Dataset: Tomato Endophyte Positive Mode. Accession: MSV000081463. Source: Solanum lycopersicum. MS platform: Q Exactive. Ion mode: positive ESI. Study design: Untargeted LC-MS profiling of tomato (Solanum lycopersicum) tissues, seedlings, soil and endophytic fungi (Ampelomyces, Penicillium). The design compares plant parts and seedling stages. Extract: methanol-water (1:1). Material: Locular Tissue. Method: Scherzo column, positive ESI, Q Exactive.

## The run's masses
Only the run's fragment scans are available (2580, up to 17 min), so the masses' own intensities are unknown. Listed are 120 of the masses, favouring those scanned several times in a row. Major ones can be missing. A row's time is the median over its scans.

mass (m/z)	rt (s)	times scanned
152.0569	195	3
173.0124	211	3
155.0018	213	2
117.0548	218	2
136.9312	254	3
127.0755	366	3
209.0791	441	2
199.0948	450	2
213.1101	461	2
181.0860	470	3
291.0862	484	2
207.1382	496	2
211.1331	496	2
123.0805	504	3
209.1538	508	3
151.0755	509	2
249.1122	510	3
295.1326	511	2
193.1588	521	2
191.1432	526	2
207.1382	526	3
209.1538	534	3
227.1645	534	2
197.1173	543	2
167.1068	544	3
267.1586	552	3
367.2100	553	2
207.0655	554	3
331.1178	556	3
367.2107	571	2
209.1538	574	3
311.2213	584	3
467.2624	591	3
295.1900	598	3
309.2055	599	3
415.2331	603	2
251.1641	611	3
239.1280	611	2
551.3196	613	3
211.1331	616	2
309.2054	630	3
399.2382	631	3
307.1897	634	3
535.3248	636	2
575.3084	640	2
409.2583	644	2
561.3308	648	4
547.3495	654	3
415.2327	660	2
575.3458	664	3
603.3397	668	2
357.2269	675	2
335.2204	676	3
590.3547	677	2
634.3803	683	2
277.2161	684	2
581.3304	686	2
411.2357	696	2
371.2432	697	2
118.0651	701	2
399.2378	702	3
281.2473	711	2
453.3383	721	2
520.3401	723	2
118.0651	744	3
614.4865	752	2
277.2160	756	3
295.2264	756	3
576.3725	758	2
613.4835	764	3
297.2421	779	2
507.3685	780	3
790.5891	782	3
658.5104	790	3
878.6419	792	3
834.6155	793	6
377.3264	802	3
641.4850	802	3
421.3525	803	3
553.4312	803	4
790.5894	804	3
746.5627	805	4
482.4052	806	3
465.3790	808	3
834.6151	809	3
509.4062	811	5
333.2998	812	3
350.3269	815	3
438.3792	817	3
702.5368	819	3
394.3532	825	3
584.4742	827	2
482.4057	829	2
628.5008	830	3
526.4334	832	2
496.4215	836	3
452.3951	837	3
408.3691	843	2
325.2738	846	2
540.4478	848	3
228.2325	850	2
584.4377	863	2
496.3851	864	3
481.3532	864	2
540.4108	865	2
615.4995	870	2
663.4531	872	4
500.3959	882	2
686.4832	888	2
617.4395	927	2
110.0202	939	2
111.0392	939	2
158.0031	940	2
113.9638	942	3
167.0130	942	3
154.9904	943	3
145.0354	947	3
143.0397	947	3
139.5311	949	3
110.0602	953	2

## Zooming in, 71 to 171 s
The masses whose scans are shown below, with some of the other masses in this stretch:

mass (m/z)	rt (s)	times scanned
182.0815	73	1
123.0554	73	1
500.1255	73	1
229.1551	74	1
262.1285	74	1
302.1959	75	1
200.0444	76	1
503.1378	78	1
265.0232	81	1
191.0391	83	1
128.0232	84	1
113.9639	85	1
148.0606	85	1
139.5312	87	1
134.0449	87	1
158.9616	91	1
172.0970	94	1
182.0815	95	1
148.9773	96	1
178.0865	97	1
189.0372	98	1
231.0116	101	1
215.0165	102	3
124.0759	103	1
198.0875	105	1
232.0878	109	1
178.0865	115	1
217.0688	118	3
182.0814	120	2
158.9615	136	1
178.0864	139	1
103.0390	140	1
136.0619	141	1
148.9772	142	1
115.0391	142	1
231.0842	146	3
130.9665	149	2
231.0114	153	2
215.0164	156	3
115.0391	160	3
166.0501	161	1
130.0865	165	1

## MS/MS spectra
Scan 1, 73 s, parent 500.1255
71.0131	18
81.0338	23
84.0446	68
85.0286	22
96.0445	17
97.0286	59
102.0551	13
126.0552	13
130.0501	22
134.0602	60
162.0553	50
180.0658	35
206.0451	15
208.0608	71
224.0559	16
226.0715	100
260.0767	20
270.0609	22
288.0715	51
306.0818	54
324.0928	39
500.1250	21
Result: Likely formula C17H25NO16 ([M+H]+, ion C17H26NO16+). Estimated probability 0.95. Likely class: Carboxylic acids and derivatives.
Fragment ions:
71.0131: C3H3O2+
81.0338: C5H5O+
84.0446: C4H6NO+
85.0286: C4H5O2+
96.0445: C5H6NO+
97.0286: C5H5O2+
102.0551: C4H8NO2+
126.0552: C6H8NO2+
130.0501: C5H8NO3+
134.0602: C8H8NO+
162.0553: C9H8NO2+
180.0658: C9H10NO3+
206.0451: C10H8NO4+
208.0608: C10H10NO4+
224.0559: C10H10NO5+
226.0715: C10H12NO5+
260.0767: C10H14NO7+
270.0609: C11H12NO7+
288.0715: C11H14NO8+
306.0818: C11H16NO9+
324.0928: C11H18NO10+
500.1250: C17H26NO16+ precursor

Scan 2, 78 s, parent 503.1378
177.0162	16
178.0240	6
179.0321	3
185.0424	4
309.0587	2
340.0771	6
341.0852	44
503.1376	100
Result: Likely formula C19H28O14 ([M+Na]+, ion C19H28NaO14+). Estimated probability 0.99.
Possible structures for C19H28O14 [M+Na]+ (probability):
COc1cc(O)cc(OC2OC(CO)C(O)C(O)C2O)c1OC1OC(CO)C(O)C(O)C1O (in silico) 0.11
COc1c(OC2OC(CO)C(O)C(O)C2O)ccc(OC2OC(CO)C(O)C(O)C2O)c1O (in silico) 0.04
COc1cc(OC2OC(CO)C(O)C(O)C2O)cc(O)c1OC1OC(CO)C(O)C(O)C1O (in silico) 0.04
something else 0.81
Fragment ions:
177.0162: C7H6NaO4+
178.0240: C7H7NaO4+•
179.0321: C7H8NaO4+
185.0424: C6H10NaO5+
309.0587: C12H14NaO8+
340.0771: C13H17NaO9+•
341.0852: C13H18NaO9+
503.1376: C19H28NaO14+ precursor

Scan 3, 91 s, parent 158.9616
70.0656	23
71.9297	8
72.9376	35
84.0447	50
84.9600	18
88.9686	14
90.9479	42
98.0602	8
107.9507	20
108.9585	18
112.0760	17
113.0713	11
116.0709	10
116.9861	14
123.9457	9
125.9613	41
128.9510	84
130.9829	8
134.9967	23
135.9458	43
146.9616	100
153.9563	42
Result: Reads as salt cluster ion. Estimated probability 0.80.

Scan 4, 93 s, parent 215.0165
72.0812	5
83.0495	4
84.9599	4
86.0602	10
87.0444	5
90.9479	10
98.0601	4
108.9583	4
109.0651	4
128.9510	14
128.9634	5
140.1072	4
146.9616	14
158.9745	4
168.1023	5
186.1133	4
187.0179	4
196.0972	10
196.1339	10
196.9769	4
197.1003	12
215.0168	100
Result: Reads as inorganic or metal-containing ion. A better scan would help confirm this. Estimated probability 0.78.

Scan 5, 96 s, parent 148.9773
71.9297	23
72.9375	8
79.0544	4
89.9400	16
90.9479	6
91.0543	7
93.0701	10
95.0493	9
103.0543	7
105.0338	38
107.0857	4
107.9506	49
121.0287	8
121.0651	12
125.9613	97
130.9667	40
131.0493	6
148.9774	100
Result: Likely iron adduct ion: FeC2H7NO3+. Estimated probability 0.97.

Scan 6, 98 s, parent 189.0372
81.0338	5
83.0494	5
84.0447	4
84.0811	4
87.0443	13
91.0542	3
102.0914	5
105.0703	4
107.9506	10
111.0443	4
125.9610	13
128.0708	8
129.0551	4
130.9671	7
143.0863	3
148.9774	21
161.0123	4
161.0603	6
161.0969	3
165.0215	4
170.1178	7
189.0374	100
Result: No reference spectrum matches. No formula scored well. By mass alone: 91.0542 C7H7+, 87.0443 C4H7O2+, 84.0447 C4H6NO+. Often a marker: 91.0542 (benzyl or tropylium), 84.0447 (glutamate or glutamine fragment); isomers are possible.

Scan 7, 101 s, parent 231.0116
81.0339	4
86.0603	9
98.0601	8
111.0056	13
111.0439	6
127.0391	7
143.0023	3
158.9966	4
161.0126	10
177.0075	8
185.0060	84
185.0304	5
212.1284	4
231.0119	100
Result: Tentatively Hydroxycitric acid, O=C(O)CC(O)(C(=O)O)C(O)C(=O)O (C6H8O8, [M+Na]+). Estimated probability 0.58. Likely class: Carboxylic acids and derivatives.
Possible structures for C6H8O8 [M+Na]+ (probability):
Hydroxycitric acid, O=C(O)CC(O)(C(=O)O)C(O)C(=O)O 0.58
(2,3-diformyloxy-2,3-dihydroxypropyl) formate, O=COCC(O)(OC=O)C(O)OC=O 0.04
something else 0.38
Fragment ions:
111.0056: C3H4NaO3+
185.0060: C5H6NaO6+
231.0119: C6H8NaO8+ precursor

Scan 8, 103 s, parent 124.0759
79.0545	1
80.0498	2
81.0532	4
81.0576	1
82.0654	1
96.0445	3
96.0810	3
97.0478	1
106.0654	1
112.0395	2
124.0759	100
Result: Composition C7H10NO+; not identified further. Estimated probability 1.00.
Fragment ions:
79.0545: C6H7+
80.0498: C5H6N+
82.0654: C5H8N+
96.0445: C5H6NO+
96.0810: C6H10N+
106.0654: C7H8N+
124.0759: C7H10NO+ precursor

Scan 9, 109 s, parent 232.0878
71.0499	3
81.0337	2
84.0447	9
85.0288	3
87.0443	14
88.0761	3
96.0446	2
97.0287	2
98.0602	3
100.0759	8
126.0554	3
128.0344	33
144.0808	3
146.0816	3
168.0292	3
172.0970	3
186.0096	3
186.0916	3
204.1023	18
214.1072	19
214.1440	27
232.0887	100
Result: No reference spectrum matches. No formula scored well. By mass alone: 172.0970 C8H14NO3+, 144.0808 C10H10N+.

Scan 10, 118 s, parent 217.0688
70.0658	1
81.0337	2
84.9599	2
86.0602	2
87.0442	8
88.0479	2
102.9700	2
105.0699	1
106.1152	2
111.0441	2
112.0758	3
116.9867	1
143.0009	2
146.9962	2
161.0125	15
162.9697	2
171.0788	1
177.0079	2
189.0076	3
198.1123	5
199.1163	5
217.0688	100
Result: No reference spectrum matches. No formula scored well. By mass alone: 112.0758 C6H10NO+, 111.0441 C6H7O2+, 105.0699 C8H9+, 87.0442 C4H7O2+, 86.0602 C4H8NO+, 81.0337 C5H5O+, 70.0658 C4H8N+.

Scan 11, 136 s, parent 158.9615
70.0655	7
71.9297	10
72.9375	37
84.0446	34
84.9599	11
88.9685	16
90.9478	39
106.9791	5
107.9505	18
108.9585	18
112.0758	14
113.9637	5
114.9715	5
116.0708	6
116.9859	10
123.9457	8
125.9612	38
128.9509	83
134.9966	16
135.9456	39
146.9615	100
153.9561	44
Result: Reads as salt cluster ion. Estimated probability 0.80.

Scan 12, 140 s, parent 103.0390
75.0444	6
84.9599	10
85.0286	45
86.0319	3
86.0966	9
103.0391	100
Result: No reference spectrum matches. No formula scored well. Losses from the precursor: H2O to 85.0286, CO to 75.0444. By mass alone: 85.0286 C4H5O2+, 75.0444 C3H7O2+.

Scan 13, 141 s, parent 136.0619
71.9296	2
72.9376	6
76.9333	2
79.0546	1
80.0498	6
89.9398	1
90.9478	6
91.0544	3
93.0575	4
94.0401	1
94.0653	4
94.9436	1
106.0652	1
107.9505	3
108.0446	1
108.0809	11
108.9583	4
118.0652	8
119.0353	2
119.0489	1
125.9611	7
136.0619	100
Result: Tentative composition C5H6N5+.

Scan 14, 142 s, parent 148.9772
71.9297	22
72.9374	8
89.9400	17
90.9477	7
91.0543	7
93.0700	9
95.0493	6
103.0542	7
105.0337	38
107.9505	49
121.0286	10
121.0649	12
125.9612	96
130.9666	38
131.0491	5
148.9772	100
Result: Likely iron adduct ion: FeC2H7NO3+. Estimated probability 0.97.

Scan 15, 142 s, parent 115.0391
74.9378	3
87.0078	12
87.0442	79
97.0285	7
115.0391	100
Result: Likely formula C5H6O3 ([M+H]+, ion C5H7O3+). Estimated probability 0.89.
Possible structures for C5H6O3 [M+H]+ (probability):
2,3-dihydro-1,4-dioxepin-5-one, O=C1C=COCCO1 0.10
2H-pyran-4,5-diol, OC1=CCOC=C1O 0.03
something else 0.87
Fragment ions:
87.0078: C3H3O3+
87.0442: C4H7O2+
97.0285: C5H5O2+
115.0391: C5H7O3+ precursor

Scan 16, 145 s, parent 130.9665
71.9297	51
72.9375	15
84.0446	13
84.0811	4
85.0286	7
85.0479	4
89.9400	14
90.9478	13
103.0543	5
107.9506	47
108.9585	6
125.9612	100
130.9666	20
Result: Reads as inorganic or metal-containing ion. Estimated probability 0.80.

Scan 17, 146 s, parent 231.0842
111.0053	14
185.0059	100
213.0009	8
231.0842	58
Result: Composition C8H16NaO6+; not identified further. A better scan would help confirm this.

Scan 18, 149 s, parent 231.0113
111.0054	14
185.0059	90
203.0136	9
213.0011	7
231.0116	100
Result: Tentatively Hydroxycitric acid, O=C(O)CC(O)(C(=O)O)C(O)C(=O)O (C6H8O8, [M+Na]+). Estimated probability 0.59. Likely class: Carboxylic acids and derivatives.
Possible structures for C6H8O8 [M+Na]+ (probability):
Hydroxycitric acid, O=C(O)CC(O)(C(=O)O)C(O)C(=O)O 0.59
(2,3-diformyloxy-2,3-dihydroxypropyl) formate, O=COCC(O)(OC=O)C(O)OC=O 0.04
something else 0.37
Fragment ions:
111.0054: C3H4NaO3+
185.0059: C5H6NaO6+
213.0011: C6H6NaO7+
231.0116: C6H8NaO8+ precursor

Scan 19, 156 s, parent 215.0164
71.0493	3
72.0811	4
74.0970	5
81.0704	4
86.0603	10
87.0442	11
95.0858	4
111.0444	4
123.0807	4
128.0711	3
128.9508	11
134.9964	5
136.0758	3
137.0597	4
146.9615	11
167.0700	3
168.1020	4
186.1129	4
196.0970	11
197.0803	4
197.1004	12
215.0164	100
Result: Reads as inorganic or metal-containing ion. A better scan would help confirm this. Estimated probability 0.78.

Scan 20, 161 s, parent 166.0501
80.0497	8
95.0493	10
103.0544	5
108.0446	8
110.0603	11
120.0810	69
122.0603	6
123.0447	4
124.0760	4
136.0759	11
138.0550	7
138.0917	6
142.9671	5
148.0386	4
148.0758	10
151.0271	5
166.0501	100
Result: Likely formula C8H7NO3 ([M+H]+, ion C8H8NO3+).

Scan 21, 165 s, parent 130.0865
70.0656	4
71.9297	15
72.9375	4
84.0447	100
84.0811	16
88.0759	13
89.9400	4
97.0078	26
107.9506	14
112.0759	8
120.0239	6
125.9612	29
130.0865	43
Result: Likely formula C6H11NO2 ([M+H]+, ion C6H12NO2+). Estimated probability 0.86.
Fragment ions:
70.0656: C4H8N+
84.0447: C4H6NO+
84.0811: C5H10N+
88.0759: C4H10NO+
112.0759: C6H10NO+
130.0865: C6H12NO2+ precursor

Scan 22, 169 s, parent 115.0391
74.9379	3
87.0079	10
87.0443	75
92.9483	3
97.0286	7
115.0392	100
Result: Likely formula C5H6O3 ([M+H]+, ion C5H7O3+). Estimated probability 0.89.
Possible structures for C5H6O3 [M+H]+ (probability):
2,3-dihydro-1,4-dioxepin-5-one, O=C1C=COCCO1 0.10
2H-pyran-4,5-diol, OC1=CCOC=C1O 0.03
something else 0.87
Fragment ions:
87.0079: C3H3O3+
87.0443: C4H7O2+
97.0286: C5H5O2+
115.0392: C5H7O3+ precursor

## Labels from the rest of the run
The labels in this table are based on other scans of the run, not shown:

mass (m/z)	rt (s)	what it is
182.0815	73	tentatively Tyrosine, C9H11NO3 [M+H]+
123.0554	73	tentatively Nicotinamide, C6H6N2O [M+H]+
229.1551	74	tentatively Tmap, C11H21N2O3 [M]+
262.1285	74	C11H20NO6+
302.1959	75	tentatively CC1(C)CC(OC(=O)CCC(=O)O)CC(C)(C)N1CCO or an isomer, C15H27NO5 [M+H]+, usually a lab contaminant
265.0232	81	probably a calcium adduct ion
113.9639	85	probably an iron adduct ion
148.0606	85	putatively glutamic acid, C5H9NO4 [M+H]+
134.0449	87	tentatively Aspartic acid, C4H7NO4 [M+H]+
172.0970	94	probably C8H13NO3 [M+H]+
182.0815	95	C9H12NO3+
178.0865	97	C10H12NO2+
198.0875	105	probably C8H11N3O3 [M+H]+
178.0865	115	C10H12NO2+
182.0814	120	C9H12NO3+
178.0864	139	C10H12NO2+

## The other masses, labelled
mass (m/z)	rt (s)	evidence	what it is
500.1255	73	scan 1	probably C17H25NO16 [M+H]+
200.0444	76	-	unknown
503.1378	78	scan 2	probably C19H28O14 [M+Na]+
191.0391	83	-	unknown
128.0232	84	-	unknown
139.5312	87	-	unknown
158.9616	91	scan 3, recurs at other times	probably a salt cluster ion (perhaps background, or a peak's tail)
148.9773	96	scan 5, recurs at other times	probably an iron adduct ion (perhaps background, or a peak's tail)
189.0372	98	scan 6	unknown
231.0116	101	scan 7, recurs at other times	tentatively Hydroxycitric acid, C6H8O8 [M+Na]+ (perhaps background, or a peak's tail)
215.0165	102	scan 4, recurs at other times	probably an inorganic or metal-containing ion (perhaps background, or a peak's tail)
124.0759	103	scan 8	C7H10NO+
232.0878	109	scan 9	unknown
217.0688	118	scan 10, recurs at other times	unknown (perhaps background, or a peak's tail)
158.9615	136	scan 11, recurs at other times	probably a salt cluster ion (perhaps background, or a peak's tail)
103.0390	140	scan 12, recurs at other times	unknown (perhaps background, or a peak's tail)
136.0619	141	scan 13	tentatively C5H6N5+
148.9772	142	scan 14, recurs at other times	probably an iron adduct ion (perhaps background, or a peak's tail)
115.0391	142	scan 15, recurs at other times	probably C5H6O3 [M+H]+ (perhaps background, or a peak's tail)
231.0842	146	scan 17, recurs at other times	probably C8H16NaO6+ (perhaps background, or a peak's tail)
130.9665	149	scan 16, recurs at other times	probably an inorganic or metal-containing ion (perhaps background, or a peak's tail)
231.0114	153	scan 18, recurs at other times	tentatively Hydroxycitric acid, C6H8O8 [M+Na]+ (perhaps background, or a peak's tail)
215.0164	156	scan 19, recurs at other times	probably an inorganic or metal-containing ion (perhaps background, or a peak's tail)
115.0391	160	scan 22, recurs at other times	probably C5H6O3 [M+H]+ (perhaps background, or a peak's tail)
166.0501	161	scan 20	probably C8H7NO3 [M+H]+
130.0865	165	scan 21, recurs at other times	probably C6H11NO2 [M+H]+ (perhaps background, or a peak's tail)